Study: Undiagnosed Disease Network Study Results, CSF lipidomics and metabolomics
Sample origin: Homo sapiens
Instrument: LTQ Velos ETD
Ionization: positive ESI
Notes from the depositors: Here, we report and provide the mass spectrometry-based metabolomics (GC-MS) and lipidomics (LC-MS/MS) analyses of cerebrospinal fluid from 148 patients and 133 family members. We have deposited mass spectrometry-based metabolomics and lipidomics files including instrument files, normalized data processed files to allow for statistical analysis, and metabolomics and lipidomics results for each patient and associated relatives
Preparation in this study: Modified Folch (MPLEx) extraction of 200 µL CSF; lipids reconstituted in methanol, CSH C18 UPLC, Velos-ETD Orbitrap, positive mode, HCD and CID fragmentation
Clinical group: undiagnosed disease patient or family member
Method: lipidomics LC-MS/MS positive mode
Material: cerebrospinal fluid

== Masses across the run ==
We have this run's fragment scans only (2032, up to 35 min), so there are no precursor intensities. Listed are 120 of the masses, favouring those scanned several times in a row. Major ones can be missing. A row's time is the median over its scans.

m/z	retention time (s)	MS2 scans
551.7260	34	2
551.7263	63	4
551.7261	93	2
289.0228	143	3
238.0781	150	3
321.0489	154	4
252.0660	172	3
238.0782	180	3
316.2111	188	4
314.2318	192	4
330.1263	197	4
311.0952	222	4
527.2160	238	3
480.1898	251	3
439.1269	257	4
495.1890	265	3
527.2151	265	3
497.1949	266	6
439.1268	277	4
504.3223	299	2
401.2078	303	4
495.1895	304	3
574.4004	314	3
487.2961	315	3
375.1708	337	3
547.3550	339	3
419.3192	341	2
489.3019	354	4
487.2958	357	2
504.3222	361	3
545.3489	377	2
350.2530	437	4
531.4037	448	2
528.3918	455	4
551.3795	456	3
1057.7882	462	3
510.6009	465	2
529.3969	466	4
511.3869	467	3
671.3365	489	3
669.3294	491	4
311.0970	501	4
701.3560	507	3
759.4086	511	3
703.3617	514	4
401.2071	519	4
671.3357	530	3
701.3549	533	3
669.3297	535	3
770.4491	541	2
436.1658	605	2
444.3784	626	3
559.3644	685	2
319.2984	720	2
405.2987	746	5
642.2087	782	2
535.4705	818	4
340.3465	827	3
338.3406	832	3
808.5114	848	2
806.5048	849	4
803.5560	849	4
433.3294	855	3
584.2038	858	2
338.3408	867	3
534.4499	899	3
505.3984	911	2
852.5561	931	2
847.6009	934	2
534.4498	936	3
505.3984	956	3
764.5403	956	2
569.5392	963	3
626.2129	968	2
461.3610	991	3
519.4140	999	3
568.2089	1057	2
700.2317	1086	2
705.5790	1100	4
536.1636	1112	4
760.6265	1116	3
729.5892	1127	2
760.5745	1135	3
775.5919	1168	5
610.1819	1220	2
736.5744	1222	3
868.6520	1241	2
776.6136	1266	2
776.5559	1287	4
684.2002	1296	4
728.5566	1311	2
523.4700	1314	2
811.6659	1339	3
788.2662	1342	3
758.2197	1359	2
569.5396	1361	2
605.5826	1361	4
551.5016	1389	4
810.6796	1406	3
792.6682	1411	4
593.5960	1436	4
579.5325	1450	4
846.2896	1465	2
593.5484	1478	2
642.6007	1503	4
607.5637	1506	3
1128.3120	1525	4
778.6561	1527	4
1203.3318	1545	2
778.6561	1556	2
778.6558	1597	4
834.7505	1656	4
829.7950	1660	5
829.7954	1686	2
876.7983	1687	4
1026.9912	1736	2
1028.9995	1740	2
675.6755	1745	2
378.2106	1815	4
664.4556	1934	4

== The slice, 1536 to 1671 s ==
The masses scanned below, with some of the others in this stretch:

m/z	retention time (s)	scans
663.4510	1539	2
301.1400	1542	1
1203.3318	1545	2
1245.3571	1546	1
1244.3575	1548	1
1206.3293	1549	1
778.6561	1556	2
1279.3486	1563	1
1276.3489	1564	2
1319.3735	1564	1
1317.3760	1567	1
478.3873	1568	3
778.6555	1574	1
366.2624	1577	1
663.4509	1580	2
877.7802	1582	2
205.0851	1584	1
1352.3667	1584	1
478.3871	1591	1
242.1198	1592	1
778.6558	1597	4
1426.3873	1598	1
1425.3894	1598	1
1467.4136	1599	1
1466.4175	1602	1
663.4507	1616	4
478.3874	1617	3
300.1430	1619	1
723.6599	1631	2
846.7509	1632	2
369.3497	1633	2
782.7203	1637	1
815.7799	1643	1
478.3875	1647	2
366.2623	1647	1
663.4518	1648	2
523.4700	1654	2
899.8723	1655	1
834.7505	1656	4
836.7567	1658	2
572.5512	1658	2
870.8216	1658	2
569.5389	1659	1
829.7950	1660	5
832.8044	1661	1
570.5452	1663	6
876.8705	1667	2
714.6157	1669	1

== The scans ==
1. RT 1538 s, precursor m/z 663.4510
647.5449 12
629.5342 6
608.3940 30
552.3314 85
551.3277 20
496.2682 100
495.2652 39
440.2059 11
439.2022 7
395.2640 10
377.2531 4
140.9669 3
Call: Tentatively Tris(2,4-di-tert-butylphenyl)phosphate, CC(C)(C)c1ccc(OP(=O)(Oc2ccc(C(C)(C)C)cc2C(C)(C)C)Oc2ccc(C(C)(C)C)cc2C(C)(C)C)c(C(C)(C)C)c1 (C42H63O4P, [M+H]+).

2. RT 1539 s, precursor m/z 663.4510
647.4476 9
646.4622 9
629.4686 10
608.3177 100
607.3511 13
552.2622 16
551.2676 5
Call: The ion is C42H64O4P+. A better scan would help confirm this. Some main peaks are unassigned, so the spectrum may be mixed.

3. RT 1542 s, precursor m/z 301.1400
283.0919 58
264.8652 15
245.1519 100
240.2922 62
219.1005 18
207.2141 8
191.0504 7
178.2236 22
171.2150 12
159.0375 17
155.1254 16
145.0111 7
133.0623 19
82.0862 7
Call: Best ion formula, uncertain: C16H22NaO4+.

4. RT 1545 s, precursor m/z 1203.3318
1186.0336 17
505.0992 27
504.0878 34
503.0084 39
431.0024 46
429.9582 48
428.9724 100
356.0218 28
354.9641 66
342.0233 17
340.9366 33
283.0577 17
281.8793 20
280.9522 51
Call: Likely siloxane background ion. A better scan would help confirm this. Estimated probability 0.93.

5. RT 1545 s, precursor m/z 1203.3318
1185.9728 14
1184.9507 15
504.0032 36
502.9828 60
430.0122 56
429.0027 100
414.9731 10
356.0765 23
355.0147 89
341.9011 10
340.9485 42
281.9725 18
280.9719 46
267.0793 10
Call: Likely siloxane background ion. A better scan would help confirm this. Estimated probability 0.93.

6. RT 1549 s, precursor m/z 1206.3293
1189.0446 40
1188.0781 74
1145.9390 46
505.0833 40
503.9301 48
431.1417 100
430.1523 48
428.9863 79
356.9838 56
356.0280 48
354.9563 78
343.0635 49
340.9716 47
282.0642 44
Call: Likely siloxane background ion. A better scan would help confirm this. Estimated probability 0.93.

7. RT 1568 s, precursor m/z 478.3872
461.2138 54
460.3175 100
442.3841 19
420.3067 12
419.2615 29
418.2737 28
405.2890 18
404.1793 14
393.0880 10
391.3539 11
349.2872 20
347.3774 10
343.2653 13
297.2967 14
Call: Best ion formula, uncertain: C29H52NO4+. Some main peaks are unassigned, so the spectrum may be mixed.

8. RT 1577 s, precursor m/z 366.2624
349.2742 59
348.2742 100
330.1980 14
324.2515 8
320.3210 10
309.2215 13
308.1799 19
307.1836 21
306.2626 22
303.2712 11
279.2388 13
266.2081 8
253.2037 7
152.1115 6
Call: Best ion formula, uncertain: C21H36NO4+. Some main peaks are unassigned, so the spectrum may be mixed.

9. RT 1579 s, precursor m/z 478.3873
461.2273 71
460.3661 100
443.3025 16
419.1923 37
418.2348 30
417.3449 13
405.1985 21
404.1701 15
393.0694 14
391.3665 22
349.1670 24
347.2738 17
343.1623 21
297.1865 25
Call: Best ion formula, uncertain: C29H52NO4+. A better scan would help confirm this. Some main peaks are unassigned, so the spectrum may be mixed.

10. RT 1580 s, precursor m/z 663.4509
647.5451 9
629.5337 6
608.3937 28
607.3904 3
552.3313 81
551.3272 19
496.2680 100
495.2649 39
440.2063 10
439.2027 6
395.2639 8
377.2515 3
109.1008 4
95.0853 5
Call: Tentatively Tris(2,4-di-tert-butylphenyl)phosphate, CC(C)(C)c1ccc(OP(=O)(Oc2ccc(C(C)(C)C)cc2C(C)(C)C)Oc2ccc(C(C)(C)C)cc2C(C)(C)C)c(C(C)(C)C)c1 (C42H63O4P, [M+H]+).

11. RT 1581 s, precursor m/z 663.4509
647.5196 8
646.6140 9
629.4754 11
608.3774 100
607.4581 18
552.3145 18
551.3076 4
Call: The ion is C42H64O4P+. A better scan would help confirm this. Some main peaks are unassigned, so the spectrum may be mixed.

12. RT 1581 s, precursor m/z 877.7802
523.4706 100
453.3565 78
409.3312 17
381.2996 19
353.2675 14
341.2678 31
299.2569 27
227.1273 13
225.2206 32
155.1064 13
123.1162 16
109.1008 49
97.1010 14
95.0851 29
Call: Fragments with one fitting formula: 155.1064 C9H15O2+, 123.1162 C9H15+, 109.1008 C8H13+, 97.1010 C7H13+, 95.0851 C7H11+. No confident formula. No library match.

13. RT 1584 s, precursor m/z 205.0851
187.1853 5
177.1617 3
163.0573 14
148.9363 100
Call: Best ion formula, uncertain: C12H13O3+. A better scan would help confirm this. Some main peaks are unassigned, so the spectrum may be mixed.

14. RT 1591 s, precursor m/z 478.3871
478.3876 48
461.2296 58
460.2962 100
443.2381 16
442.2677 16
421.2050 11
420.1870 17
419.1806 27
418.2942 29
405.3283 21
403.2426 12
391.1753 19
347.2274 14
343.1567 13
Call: Best ion formula, uncertain: C29H52NO4+. Some main peaks are unassigned, so the spectrum may be mixed.

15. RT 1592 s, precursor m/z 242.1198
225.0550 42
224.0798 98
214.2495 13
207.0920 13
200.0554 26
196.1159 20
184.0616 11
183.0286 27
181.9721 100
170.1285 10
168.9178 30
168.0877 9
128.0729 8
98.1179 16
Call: Precursor loses CH2O2 to 196.1159. Fragments with one fitting formula: 170.1285 C8H16N3O+. No confident formula. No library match.

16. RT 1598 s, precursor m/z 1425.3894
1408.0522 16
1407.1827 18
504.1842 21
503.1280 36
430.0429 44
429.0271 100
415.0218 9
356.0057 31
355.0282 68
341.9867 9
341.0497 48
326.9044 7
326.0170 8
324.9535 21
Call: Likely siloxane background ion. A better scan would help confirm this. Estimated probability 0.93.

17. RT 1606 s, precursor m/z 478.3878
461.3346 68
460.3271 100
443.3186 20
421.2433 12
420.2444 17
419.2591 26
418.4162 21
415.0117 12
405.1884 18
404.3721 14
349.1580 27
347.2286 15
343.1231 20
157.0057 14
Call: Best ion formula, uncertain: C29H52NO4+. Some main peaks are unassigned, so the spectrum may be mixed.

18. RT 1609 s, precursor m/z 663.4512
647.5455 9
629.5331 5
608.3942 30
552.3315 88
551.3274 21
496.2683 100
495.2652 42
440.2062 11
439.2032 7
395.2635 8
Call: Tentatively Tris(2,4-di-tert-butylphenyl)phosphate, CC(C)(C)c1ccc(OP(=O)(Oc2ccc(C(C)(C)C)cc2C(C)(C)C)Oc2ccc(C(C)(C)C)cc2C(C)(C)C)c(C(C)(C)C)c1 (C42H63O4P, [M+H]+).

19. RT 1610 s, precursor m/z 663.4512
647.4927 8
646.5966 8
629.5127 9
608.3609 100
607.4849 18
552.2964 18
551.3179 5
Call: The ion is C42H64O4P+. A better scan would help confirm this. Some main peaks are unassigned, so the spectrum may be mixed.

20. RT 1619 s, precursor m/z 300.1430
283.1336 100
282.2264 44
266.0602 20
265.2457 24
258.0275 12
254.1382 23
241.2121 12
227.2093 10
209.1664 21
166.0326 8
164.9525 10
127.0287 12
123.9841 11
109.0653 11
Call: Precursor loses CH2O2 to 254.1382. Fragments with one fitting formula: 109.0653 C7H9O+. No confident formula. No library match.

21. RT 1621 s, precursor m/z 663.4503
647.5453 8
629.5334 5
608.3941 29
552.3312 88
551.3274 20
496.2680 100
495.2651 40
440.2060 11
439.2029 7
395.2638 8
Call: Tentatively Tris(2,4-di-tert-butylphenyl)phosphate, CC(C)(C)c1ccc(OP(=O)(Oc2ccc(C(C)(C)C)cc2C(C)(C)C)Oc2ccc(C(C)(C)C)cc2C(C)(C)C)c(C(C)(C)C)c1 (C42H63O4P, [M+H]+).

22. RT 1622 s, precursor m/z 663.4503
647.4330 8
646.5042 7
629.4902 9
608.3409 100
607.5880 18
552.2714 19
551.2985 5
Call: The ion is C42H64O4P+. A better scan would help confirm this. Some main peaks are unassigned, so the spectrum may be mixed.

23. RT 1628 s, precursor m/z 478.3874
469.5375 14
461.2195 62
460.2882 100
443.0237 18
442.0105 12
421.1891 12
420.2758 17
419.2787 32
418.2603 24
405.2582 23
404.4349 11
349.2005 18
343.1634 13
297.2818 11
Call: Best ion formula, uncertain: C29H52NO4+. A better scan would help confirm this. Some main peaks are unassigned, so the spectrum may be mixed.

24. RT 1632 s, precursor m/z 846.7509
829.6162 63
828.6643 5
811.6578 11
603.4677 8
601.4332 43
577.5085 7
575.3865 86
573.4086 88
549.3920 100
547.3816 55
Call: The ion is C53H100NO6+. A better scan would help confirm this. Some main peaks are unassigned, so the spectrum may be mixed.

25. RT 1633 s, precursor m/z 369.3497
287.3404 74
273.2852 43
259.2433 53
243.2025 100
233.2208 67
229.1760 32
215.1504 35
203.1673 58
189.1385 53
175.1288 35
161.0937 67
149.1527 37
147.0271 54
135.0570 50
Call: The ion is C27H45+. A better scan would help confirm this. Some main peaks are unassigned, so the spectrum may be mixed.

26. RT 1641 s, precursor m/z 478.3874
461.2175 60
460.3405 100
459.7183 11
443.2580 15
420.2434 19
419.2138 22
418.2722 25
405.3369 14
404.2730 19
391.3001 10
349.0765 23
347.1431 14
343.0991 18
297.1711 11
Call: Best ion formula, uncertain: C29H52NO4+. Some main peaks are unassigned, so the spectrum may be mixed.

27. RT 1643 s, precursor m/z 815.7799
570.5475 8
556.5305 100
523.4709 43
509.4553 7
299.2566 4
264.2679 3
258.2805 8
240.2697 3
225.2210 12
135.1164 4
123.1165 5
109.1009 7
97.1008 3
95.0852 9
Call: Fragments with one fitting formula: 123.1165 C9H15+, 109.1009 C8H13+, 95.0852 C7H11+. No confident formula. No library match.

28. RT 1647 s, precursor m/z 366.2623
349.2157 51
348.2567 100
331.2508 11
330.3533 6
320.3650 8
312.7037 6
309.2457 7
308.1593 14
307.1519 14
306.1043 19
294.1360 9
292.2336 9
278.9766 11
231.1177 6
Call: Best ion formula, uncertain: C21H36NO4+.

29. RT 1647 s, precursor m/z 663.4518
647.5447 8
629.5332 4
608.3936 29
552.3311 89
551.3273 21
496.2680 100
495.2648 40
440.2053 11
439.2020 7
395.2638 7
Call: Tentatively Tris(2,4-di-tert-butylphenyl)phosphate, CC(C)(C)c1ccc(OP(=O)(Oc2ccc(C(C)(C)C)cc2C(C)(C)C)Oc2ccc(C(C)(C)C)cc2C(C)(C)C)c(C(C)(C)C)c1 (C42H63O4P, [M+H]+).

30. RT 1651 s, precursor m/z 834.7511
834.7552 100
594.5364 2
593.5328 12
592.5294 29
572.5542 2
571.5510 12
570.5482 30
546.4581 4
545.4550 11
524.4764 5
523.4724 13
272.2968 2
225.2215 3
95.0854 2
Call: Best ion formula, uncertain: C52H100NO6+. A better scan would help confirm this.

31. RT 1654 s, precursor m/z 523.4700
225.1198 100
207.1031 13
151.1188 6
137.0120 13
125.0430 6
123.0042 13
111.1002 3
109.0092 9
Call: The ion is C33H63O4+. A better scan would help confirm this.

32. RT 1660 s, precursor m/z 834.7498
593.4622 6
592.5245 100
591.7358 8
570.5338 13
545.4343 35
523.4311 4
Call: Best ion formula, uncertain: C52H100NO6+. A better scan would help confirm this.

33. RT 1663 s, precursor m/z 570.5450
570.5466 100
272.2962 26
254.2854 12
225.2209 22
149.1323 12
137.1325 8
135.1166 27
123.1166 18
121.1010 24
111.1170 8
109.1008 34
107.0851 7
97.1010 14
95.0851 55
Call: Formula candidates: C35H72NO4+, score 0.55. Assuming C35H72NO4+: fragment formulas: 225.2209 C15H29O+, 149.1323 C11H17+, 137.1325 C10H17+, 135.1166 C10H15+, 123.1166 C9H15+, 121.1010 C9H13+, 111.1170 C8H15+, 109.1008 C8H13+, 107.0851 C8H11+, 97.1010 C7H13+, 95.0851 C7H11+. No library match.

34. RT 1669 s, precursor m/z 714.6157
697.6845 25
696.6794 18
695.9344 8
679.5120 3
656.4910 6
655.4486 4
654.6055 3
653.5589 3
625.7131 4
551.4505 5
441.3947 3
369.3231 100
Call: Best ion formula, uncertain: C49H80NO2+. A better scan would help confirm this. Some main peaks are unassigned, so the spectrum may be mixed.

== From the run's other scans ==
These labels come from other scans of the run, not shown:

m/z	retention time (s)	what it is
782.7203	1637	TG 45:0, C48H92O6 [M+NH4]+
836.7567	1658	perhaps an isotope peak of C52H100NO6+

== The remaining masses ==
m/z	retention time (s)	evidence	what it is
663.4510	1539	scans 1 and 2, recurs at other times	tentatively Tris(2,4-di-tert-butylphenyl)phosphate, C42H63O4P [M+H]+, usually a lab contaminant (perhaps background, or a peak's tail)
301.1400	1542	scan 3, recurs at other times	tentatively C16H22NaO4+ (perhaps background, or a peak's tail)
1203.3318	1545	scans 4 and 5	probably a siloxane background ion
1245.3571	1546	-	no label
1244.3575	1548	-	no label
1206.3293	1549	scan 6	probably a siloxane background ion
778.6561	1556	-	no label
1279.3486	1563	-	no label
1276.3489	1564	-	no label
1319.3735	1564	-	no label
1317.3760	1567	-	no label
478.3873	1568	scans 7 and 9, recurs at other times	tentatively C29H52NO4+ (the spectrum may be mixed) (perhaps background, or a peak's tail)
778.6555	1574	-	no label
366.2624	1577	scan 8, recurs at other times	tentatively C21H36NO4+ (the spectrum may be mixed) (perhaps background, or a peak's tail)
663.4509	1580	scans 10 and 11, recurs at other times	tentatively Tris(2,4-di-tert-butylphenyl)phosphate, C42H63O4P [M+H]+, usually a lab contaminant (perhaps background, or a peak's tail)
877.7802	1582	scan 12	no label
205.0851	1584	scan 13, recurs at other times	tentatively C12H13O3+ (the spectrum may be mixed) (perhaps background, or a peak's tail)
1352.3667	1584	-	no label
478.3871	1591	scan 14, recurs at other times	tentatively C29H52NO4+ (the spectrum may be mixed) (perhaps background, or a peak's tail)
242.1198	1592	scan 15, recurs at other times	no label (perhaps background, or a peak's tail)
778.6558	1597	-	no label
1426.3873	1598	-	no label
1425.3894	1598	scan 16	probably a siloxane background ion
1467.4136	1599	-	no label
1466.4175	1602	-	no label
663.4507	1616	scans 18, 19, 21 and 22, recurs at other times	tentatively Tris(2,4-di-tert-butylphenyl)phosphate, C42H63O4P [M+H]+, usually a lab contaminant (perhaps background, or a peak's tail)
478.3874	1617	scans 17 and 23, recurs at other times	tentatively C29H52NO4+ (the spectrum may be mixed) (perhaps background, or a peak's tail)
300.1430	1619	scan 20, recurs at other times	no label (perhaps background, or a peak's tail)
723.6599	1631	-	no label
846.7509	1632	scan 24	probably C53H100NO6+ (the spectrum may be mixed)
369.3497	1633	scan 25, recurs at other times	probably C27H45+ (the spectrum may be mixed) (perhaps background, or a peak's tail)
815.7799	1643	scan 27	no label
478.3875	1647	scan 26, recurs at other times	tentatively C29H52NO4+ (the spectrum may be mixed) (perhaps background, or a peak's tail)
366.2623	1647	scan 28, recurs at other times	tentatively C21H36NO4+ (perhaps background, or a peak's tail)
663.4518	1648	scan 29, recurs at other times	tentatively Tris(2,4-di-tert-butylphenyl)phosphate, C42H63O4P [M+H]+, usually a lab contaminant (perhaps background, or a peak's tail)
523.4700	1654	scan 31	probably C33H63O4+
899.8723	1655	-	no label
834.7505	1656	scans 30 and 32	tentatively C52H100NO6+
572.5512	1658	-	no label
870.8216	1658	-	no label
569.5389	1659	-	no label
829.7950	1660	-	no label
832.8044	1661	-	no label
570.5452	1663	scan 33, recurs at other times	no label (perhaps background, or a peak's tail)
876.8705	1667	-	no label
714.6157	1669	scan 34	tentatively C49H80NO2+ (the spectrum may be mixed)